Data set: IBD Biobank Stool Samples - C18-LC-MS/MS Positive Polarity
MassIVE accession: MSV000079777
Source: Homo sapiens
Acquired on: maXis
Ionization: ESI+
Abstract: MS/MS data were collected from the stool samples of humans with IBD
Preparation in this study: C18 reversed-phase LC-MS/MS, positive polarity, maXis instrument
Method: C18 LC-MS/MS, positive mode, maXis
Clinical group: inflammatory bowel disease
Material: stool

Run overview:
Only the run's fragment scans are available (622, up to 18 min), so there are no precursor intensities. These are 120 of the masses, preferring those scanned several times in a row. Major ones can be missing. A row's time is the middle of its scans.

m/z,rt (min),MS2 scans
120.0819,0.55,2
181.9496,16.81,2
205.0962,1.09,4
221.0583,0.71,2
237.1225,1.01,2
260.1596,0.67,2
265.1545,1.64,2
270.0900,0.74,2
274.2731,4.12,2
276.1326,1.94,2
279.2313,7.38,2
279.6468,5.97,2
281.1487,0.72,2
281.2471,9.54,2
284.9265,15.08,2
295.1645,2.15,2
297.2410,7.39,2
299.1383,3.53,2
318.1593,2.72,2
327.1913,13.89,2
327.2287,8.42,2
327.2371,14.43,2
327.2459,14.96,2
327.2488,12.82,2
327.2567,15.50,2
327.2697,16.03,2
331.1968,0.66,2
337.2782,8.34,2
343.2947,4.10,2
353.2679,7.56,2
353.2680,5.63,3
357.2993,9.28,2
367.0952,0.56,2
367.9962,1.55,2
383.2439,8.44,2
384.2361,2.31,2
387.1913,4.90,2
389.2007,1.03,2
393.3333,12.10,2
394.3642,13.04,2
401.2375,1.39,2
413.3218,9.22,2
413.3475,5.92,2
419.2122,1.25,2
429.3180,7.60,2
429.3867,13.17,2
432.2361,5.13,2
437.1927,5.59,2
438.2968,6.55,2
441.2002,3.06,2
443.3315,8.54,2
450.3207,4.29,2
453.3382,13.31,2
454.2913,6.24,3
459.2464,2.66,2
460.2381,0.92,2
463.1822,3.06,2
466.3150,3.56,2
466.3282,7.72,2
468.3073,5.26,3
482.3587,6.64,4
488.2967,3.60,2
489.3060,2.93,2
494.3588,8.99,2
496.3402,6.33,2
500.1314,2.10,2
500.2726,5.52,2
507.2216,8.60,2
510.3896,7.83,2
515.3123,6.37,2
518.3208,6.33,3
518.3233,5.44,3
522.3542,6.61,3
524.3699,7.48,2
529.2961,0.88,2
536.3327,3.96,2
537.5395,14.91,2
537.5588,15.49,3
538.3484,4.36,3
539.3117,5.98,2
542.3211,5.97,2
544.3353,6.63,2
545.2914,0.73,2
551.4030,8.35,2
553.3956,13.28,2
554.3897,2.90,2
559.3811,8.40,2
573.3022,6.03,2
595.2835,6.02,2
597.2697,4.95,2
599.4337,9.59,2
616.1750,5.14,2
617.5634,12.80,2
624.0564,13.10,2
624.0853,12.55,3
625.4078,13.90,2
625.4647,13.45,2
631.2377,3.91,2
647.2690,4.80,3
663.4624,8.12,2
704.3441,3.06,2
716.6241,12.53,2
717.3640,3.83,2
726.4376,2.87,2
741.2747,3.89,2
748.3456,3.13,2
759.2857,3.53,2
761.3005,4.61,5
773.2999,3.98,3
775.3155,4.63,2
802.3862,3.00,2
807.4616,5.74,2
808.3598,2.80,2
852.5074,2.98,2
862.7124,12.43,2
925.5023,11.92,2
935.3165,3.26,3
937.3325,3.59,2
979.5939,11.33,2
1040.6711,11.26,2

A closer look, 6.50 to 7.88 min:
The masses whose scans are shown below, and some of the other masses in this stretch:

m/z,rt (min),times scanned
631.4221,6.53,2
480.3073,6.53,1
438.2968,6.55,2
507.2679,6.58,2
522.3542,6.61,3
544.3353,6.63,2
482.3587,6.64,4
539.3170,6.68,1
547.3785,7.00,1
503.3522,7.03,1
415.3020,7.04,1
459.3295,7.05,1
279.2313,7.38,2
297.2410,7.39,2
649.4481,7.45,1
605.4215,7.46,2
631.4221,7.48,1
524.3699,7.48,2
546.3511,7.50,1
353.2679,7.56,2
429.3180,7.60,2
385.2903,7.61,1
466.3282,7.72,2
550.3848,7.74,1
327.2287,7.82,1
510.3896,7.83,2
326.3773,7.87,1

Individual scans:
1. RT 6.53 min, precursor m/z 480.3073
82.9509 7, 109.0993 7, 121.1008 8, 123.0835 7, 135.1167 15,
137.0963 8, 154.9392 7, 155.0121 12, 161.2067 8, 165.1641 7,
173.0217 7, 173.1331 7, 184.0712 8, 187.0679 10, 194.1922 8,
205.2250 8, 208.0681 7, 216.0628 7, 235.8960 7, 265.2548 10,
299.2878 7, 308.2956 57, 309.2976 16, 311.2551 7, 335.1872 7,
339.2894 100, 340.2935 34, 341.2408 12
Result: Composition C23H47NO7P+; not identified further. Estimated probability 1.00.
Peak formulas, by exact mass: 121.1008: C9H13+; 135.1167: C10H15+; 137.0963: C9H13O+; 165.1641: C12H21+; 173.0217: C3H10O6P+; 173.1331: C13H17+; 216.0628: C5H15NO6P+; 308.2956: C20H38NO+ (loss of C3H9O6P); 339.2894: C21H39O3+ (loss of C2H8NO4P)

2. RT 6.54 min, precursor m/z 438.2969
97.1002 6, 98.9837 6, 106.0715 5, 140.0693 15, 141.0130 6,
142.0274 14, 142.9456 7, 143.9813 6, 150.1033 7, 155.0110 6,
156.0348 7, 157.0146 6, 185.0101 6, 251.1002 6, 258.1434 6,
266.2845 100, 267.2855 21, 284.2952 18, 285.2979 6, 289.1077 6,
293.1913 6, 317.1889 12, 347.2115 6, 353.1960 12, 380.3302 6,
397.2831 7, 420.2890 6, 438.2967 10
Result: Likely the lipid LPE O-16:1 (C21H44NO6P, [M+H]+). Estimated probability 0.76.
Peak formulas, by exact mass: 97.1002: C7H13+; 98.9837: H4O4P+; 140.0693: C7H10NO2+; 155.0110: C3H8O5P+; 266.2845: C18H36N+ (loss of C3H9O6P); 284.2952: C18H38NO+ (loss of C3H7O5P); 420.2890: C21H43NO5P+ (loss of H2O); 438.2967: C21H45NO6P+ (precursor)

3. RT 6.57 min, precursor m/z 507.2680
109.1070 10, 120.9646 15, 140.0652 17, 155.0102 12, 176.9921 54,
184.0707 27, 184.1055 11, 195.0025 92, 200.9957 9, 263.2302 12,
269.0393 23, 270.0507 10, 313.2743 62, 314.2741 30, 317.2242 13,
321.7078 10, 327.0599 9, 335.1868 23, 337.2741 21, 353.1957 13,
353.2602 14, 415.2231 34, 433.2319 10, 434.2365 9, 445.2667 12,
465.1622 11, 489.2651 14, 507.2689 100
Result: Tentatively the lipid LPG 16:0 (C22H45O9P, [M+Na]+). Estimated probability 0.66.
Peak formulas, by exact mass: 176.9921: C3H7NaO5P+; 195.0025: C3H9NaO6P+; 313.2743: C19H37O3+ (loss of C3H8NaO6P); 317.2242: C17H34O3P+ (loss of C5H11NaO6); 335.1868: C19H27O5+; 337.2741: C21H37O3+; 445.2667: C21H43NaO6P+ (loss of CH2O3); 507.2689: C22H45NaO9P+ (precursor)

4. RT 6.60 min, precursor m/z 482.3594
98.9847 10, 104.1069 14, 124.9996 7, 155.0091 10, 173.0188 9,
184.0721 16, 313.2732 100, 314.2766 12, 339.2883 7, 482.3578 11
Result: Likely the lipid LPC O-16:0 (C24H52NO6P, [M+H]+). Estimated probability 0.72.
Peak formulas, by exact mass: 98.9847: H4O4P+; 104.1069: C5H14NO+; 124.9996: C2H6O4P+; 155.0091: C3H8O5P+; 184.0721: C5H15NO4P+; 313.2732: C19H37O3+; 339.2883: C21H39O3+; 482.3578: C24H53NO6P+ (precursor)

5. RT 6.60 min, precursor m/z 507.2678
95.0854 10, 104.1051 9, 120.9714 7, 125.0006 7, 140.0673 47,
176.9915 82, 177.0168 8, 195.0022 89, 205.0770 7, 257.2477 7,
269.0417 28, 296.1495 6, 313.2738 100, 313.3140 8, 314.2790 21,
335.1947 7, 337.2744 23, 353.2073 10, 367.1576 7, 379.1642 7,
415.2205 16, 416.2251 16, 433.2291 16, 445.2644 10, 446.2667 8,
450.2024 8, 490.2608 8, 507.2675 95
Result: Likely the lipid LPG 16:0 (C22H45O9P, [M+Na]+). Estimated probability 0.76.
Peak formulas, by exact mass: 95.0854: C7H11+; 176.9915: C3H7NaO5P+; 195.0022: C3H9NaO6P+; 257.2477: C16H33O2+; 313.2738: C19H37O3+ (loss of C3H8NaO6P); 335.1947: C14H33NaO5P+ (loss of C8H12O4); 337.2744: C21H37O3+; 415.2205: C19H37NaO6P+ (loss of C3H8O3); 433.2291: C19H39NaO7P+ (loss of C3H6O2); 507.2675: C22H45NaO9P+ (precursor)

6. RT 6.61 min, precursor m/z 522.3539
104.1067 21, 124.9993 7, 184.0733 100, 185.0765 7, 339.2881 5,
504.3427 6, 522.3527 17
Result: LPC 18:1, C26H52NO7P, [M+H]+; lysophosphatidylcholine by its class-specific fragments.
Peak formulas, by exact mass: 104.1067: C5H14NO+; 124.9993: C2H6O4P+; 184.0733: C5H15NO4P+; 339.2881: C21H39O3+ (loss of C5H14NO4P); 504.3427: C26H51NO6P+ (loss of H2O); 522.3527: C26H53NO7P+ (precursor)

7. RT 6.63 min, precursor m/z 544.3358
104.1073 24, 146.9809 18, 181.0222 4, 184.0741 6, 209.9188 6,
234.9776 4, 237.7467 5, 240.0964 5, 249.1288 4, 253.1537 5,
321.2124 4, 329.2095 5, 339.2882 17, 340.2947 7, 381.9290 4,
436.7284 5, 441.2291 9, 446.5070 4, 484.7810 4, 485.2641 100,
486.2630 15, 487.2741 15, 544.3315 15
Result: Appears at about the same time as scan 6, and together they fit one molecule, C26H52NO7P, as [M+H]+ there and [M+Na]+ here. That would make the ion C26H52NNaO7P+.
Peak formulas, by exact mass: 104.1073: C5H14NO+; 146.9809: C2H5NaO4P+; 181.0222: C3H11NaO5P+; 249.1288: C18H17O+; 329.2095: C14H34O6P+; 485.2641: C23H43NaO7P+ (loss of C3H9N); 544.3315: C26H52NNaO7P+ (precursor)

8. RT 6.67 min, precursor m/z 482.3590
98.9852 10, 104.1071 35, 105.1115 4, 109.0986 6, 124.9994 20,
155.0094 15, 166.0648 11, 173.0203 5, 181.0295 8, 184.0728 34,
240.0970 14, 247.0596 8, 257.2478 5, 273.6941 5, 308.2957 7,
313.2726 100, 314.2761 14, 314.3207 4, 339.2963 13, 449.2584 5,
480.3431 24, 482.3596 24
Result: Likely the lipid LPC O-16:0 (C24H52NO6P, [M+H]+). Estimated probability 0.70.
Peak formulas, by exact mass: 98.9852: H4O4P+; 104.1071: C5H14NO+; 124.9994: C2H6O4P+; 155.0094: C3H8O5P+; 173.0203: C3H10O6P+; 184.0728: C5H15NO4P+; 257.2478: C16H33O2+; 313.2726: C19H37O3+; 482.3596: C24H53NO6P+ (precursor)

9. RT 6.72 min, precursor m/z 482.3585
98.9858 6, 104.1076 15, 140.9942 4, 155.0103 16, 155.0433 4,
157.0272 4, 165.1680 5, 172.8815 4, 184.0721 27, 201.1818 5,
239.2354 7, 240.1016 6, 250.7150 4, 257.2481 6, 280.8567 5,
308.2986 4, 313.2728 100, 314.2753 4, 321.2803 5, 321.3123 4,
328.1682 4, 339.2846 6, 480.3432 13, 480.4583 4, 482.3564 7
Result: Tentatively the lipid LPC O-16:0 (C24H52NO6P, [M+H]+). Estimated probability 0.69.
Peak formulas, by exact mass: 104.1076: C5H14NO+; 140.9942: C2H6O5P+; 155.0103: C3H8O5P+; 184.0721: C5H15NO4P+; 239.2354: C16H31O+; 257.2481: C16H33O2+; 313.2728: C19H37O3+; 321.2803: C21H37O2+; 482.3564: C24H53NO6P+ (precursor)

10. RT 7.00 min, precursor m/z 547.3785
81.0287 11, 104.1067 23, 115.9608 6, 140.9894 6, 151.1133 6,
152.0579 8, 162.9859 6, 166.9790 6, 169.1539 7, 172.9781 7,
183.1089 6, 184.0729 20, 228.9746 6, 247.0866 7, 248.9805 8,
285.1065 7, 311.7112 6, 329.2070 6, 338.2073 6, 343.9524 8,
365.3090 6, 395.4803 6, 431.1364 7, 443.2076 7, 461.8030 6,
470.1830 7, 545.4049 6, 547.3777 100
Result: Low-mass fragments fit 104.1067 C5H14NO+. Commonly read as 104.1067 (choline), though other structures fit.

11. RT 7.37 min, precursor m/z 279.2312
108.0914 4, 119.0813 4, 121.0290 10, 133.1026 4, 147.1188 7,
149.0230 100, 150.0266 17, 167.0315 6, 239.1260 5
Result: Ion formula probably C18H31O2+. A better scan would help confirm this. Much of the strong signal is not assigned to this ion.

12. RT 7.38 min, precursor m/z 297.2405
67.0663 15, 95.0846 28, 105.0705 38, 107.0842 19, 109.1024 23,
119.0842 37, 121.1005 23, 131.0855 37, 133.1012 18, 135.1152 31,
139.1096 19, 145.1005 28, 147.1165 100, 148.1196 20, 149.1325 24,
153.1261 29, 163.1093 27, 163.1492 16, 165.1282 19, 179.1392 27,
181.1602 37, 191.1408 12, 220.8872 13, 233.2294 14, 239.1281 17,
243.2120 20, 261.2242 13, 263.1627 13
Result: C18H33O3+; most likely C18H32O3 as [M+H]+. No structure assigned. Estimated probability 0.75.
Peak formulas, by exact mass: 95.0846: C7H11+; 105.0705: C8H9+; 119.0842: C9H11+; 121.1005: C9H13+ (loss of C9H20O3); 131.0855: C10H11+; 133.1012: C10H13+; 145.1005: C11H13+; 147.1165: C11H15+; 149.1325: C11H17+ (loss of C7H16O3); 153.1261: C10H17O+ (loss of C8H16O2); 163.1492: C12H19+ (loss of C6H14O3); 165.1282: C11H17O+ (loss of C7H16O2); 243.2120: C18H27+ (loss of 3 H2O)

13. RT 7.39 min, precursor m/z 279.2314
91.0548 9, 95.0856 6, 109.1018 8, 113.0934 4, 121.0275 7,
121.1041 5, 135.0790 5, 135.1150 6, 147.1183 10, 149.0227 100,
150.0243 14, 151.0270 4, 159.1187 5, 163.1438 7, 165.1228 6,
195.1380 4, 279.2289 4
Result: Ion formula probably C18H31O2+. Much of the strong signal is not assigned to this ion.

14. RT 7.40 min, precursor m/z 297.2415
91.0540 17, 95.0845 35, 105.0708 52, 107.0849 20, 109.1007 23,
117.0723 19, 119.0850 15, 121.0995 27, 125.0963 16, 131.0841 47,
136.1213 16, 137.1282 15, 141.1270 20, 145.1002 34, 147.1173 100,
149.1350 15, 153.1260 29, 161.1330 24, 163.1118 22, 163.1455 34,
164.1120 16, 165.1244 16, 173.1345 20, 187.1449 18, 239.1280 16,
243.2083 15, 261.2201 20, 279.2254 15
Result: C18H33O3+; most likely C18H32O3 as [M+H]+. No structure assigned.

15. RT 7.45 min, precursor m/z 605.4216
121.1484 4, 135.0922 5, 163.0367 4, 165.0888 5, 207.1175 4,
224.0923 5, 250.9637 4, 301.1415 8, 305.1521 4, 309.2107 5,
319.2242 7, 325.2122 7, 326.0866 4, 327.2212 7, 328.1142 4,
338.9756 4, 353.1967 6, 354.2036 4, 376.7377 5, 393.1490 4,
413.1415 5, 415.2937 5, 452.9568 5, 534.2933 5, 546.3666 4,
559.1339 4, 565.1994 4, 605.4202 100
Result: Ion formula probably C30H62NaO10+. This ion alone may not settle the call.

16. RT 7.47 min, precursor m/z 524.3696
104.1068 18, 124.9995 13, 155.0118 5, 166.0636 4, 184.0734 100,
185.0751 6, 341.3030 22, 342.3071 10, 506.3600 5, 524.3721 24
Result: Level 3: LPC 18:0 | C26H54NO7P | [M+H]+.
Peak formulas, by exact mass: 104.1068: C5H14NO+; 124.9995: C2H6O4P+; 166.0636: C5H13NO3P+; 184.0734: C5H15NO4P+; 341.3030: C21H41O3+ (loss of C5H14NO4P); 506.3600: C26H53NO6P+ (loss of H2O); 524.3721: C26H55NO7P+ (precursor)

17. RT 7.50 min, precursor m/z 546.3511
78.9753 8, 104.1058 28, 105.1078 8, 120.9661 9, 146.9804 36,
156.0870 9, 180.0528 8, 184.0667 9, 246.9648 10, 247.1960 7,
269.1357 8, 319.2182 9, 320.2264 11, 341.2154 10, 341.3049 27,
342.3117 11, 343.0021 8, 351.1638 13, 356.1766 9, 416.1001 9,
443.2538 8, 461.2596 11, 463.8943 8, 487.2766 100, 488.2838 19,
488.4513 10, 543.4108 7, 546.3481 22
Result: Elutes with scan 16, and together they fit one molecule, C26H54NO7P, as [M+H]+ there and [M+Na]+ here. That would make the ion C26H54NNaO7P+.
Peak formulas, by exact mass: 104.1058: C5H14NO+; 146.9804: C2H5NaO4P+; 341.3049: C21H41O3+; 443.2538: C21H41NaO6P+ (loss of C5H13NO); 487.2766: C23H45NaO7P+ (loss of C3H9N); 546.3481: C26H54NNaO7P+ (precursor)

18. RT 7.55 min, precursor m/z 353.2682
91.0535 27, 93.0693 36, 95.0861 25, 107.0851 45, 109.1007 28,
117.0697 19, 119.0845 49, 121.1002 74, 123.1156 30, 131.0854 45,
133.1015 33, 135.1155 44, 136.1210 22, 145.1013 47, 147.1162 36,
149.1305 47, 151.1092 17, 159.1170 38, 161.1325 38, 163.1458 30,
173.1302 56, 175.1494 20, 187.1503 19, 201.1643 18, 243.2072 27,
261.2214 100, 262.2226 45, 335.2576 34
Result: Tentatively the lipid MG 18:3 (C21H36O4, [M+H]+). Estimated probability 0.53.
Peak formulas, by exact mass: 91.0535: C7H7+; 93.0693: C7H9+; 95.0861: C7H11+; 107.0851: C8H11+; 109.1007: C8H13+; 117.0697: C9H9+; 119.0845: C9H11+; 121.1002: C9H13+; 123.1156: C9H15+; 131.0854: C10H11+; 133.1015: C10H13+; 135.1155: C10H15+; 145.1013: C11H13+; 147.1162: C11H15+; 159.1170: C12H15+; 161.1325: C12H17+ (loss of C9H20O4); 261.2214: C18H29O+ (loss of C3H8O3); 335.2576: C21H35O3+ (loss of H2O)

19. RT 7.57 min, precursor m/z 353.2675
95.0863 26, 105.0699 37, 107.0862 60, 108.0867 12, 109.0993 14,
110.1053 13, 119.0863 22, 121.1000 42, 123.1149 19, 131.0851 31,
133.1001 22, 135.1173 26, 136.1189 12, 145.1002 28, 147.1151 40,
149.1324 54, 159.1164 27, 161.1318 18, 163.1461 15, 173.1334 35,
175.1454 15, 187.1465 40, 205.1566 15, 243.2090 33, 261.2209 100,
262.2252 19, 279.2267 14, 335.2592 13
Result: Likely the lipid MG 18:3 (C21H36O4, [M+H]+). Estimated probability 0.81.
Peak formulas, by exact mass: 95.0863: C7H11+; 105.0699: C8H9+; 107.0862: C8H11+; 119.0863: C9H11+; 121.1000: C9H13+; 131.0851: C10H11+; 133.1001: C10H13+; 135.1173: C10H15+; 145.1002: C11H13+; 149.1324: C11H17+; 159.1164: C12H15+; 161.1318: C12H17+ (loss of C9H20O4); 173.1334: C13H17+; 243.2090: C18H27+; 261.2209: C18H29O+ (loss of C3H8O3); 335.2592: C21H35O3+ (loss of H2O)

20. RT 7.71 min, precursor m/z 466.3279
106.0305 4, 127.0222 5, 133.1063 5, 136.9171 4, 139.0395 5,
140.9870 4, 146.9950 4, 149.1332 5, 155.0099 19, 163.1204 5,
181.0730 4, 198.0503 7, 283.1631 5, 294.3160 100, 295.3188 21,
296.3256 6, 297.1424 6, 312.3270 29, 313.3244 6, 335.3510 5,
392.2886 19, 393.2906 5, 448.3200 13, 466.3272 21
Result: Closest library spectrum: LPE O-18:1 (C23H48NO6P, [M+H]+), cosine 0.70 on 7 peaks; too weak to name it. Candidate ion formulas, none certain: C25H44N3O5+, score 0.21. Mass differences fit H2O to 448.3200.

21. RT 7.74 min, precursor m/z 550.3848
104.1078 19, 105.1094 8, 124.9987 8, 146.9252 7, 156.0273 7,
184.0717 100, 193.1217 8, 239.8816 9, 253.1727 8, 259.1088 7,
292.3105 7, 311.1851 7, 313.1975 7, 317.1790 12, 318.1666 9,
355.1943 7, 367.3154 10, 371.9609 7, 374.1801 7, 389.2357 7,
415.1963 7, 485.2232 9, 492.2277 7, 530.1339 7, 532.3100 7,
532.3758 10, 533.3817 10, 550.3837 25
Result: [M+H]+ of LPC 20:1, C28H56NO7P (rule-based lipid annotation). The chain is known only by its carbons and double bonds.
Peak formulas, by exact mass: 104.1078: C5H14NO+; 124.9987: C2H6O4P+; 184.0717: C5H15NO4P+; 193.1217: C12H17O2+; 259.1088: C12H20O4P+; 318.1666: C11H29NO7P+; 532.3758: C28H55NO6P+ (loss of H2O); 550.3837: C28H57NO7P+ (precursor)

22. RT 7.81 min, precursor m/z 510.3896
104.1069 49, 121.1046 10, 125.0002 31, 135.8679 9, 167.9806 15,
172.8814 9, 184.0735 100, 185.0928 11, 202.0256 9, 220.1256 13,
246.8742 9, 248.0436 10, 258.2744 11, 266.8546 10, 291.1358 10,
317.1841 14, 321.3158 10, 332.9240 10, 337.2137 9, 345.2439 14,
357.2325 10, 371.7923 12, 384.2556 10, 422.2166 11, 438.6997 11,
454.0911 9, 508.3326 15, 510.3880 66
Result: Tentatively the lipid LPC O-18:0 (C26H56NO6P, [M+H]+). Estimated probability 0.56.
Peak formulas, by exact mass: 104.1069: C5H14NO+; 125.0002: C2H6O4P+; 184.0735: C5H15NO4P+; 185.0928: C6H18O4P+; 337.2137: C16H34O5P+ (loss of C10H23NO); 510.3880: C26H57NO6P+ (precursor)

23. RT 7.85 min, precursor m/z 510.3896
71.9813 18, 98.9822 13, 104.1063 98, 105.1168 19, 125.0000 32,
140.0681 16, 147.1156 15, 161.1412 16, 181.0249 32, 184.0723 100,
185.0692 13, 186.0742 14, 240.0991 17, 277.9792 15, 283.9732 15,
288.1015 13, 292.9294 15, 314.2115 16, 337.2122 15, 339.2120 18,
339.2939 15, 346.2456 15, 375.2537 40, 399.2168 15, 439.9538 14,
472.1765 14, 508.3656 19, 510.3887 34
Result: Tentatively the lipid LPC O-18:0 (C26H56NO6P, [M+H]+).

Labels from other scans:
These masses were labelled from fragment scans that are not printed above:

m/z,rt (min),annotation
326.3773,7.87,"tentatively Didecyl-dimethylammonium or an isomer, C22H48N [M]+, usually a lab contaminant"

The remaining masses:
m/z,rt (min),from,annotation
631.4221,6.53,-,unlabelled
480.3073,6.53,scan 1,C23H47NO7P+
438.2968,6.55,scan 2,"likely LPE O-16:1, C21H44NO6P [M+H]+"
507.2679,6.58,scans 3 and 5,"likely LPG 16:0, C22H45O9P [M+Na]+"
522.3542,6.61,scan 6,"LPC 18:1, C26H52NO7P [M+H]+"
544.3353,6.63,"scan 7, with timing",probably [M+Na]+ of the molecule that gives 522.3542 (LPC 18:1)
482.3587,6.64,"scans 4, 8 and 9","likely LPC O-16:0, C24H52NO6P [M+H]+"
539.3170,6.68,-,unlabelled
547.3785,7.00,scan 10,unlabelled
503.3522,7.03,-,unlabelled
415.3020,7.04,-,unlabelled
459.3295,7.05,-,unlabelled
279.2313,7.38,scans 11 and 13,tentatively C18H31O2+ (the spectrum may be mixed)
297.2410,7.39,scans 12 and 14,probably C18H32O3 [M+H]+
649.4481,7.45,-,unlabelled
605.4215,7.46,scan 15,tentatively C30H62NaO10+
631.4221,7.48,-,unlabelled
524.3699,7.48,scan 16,"LPC 18:0, C26H54NO7P [M+H]+"
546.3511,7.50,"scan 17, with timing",probably [M+Na]+ of the molecule that gives 524.3699 (LPC 18:0)
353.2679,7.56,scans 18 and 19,"likely MG 18:3, C21H36O4 [M+H]+"
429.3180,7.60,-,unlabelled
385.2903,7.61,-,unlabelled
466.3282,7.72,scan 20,unlabelled
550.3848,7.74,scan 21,"LPC 20:1, C28H56NO7P [M+H]+"
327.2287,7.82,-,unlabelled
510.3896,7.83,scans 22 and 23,"tentatively LPC O-18:0, C26H56NO6P [M+H]+"

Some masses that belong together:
- At 6.61 min, 2 masses probably come from one molecule, LPC 18:1 (C26H52NO7P): 522.3542 [M+H]+ and 544.3353 [M+Na]+.
- At 7.48 min, 2 masses probably come from one molecule, LPC 18:0 (C26H54NO7P): 524.3699 [M+H]+ and 546.3511 [M+Na]+.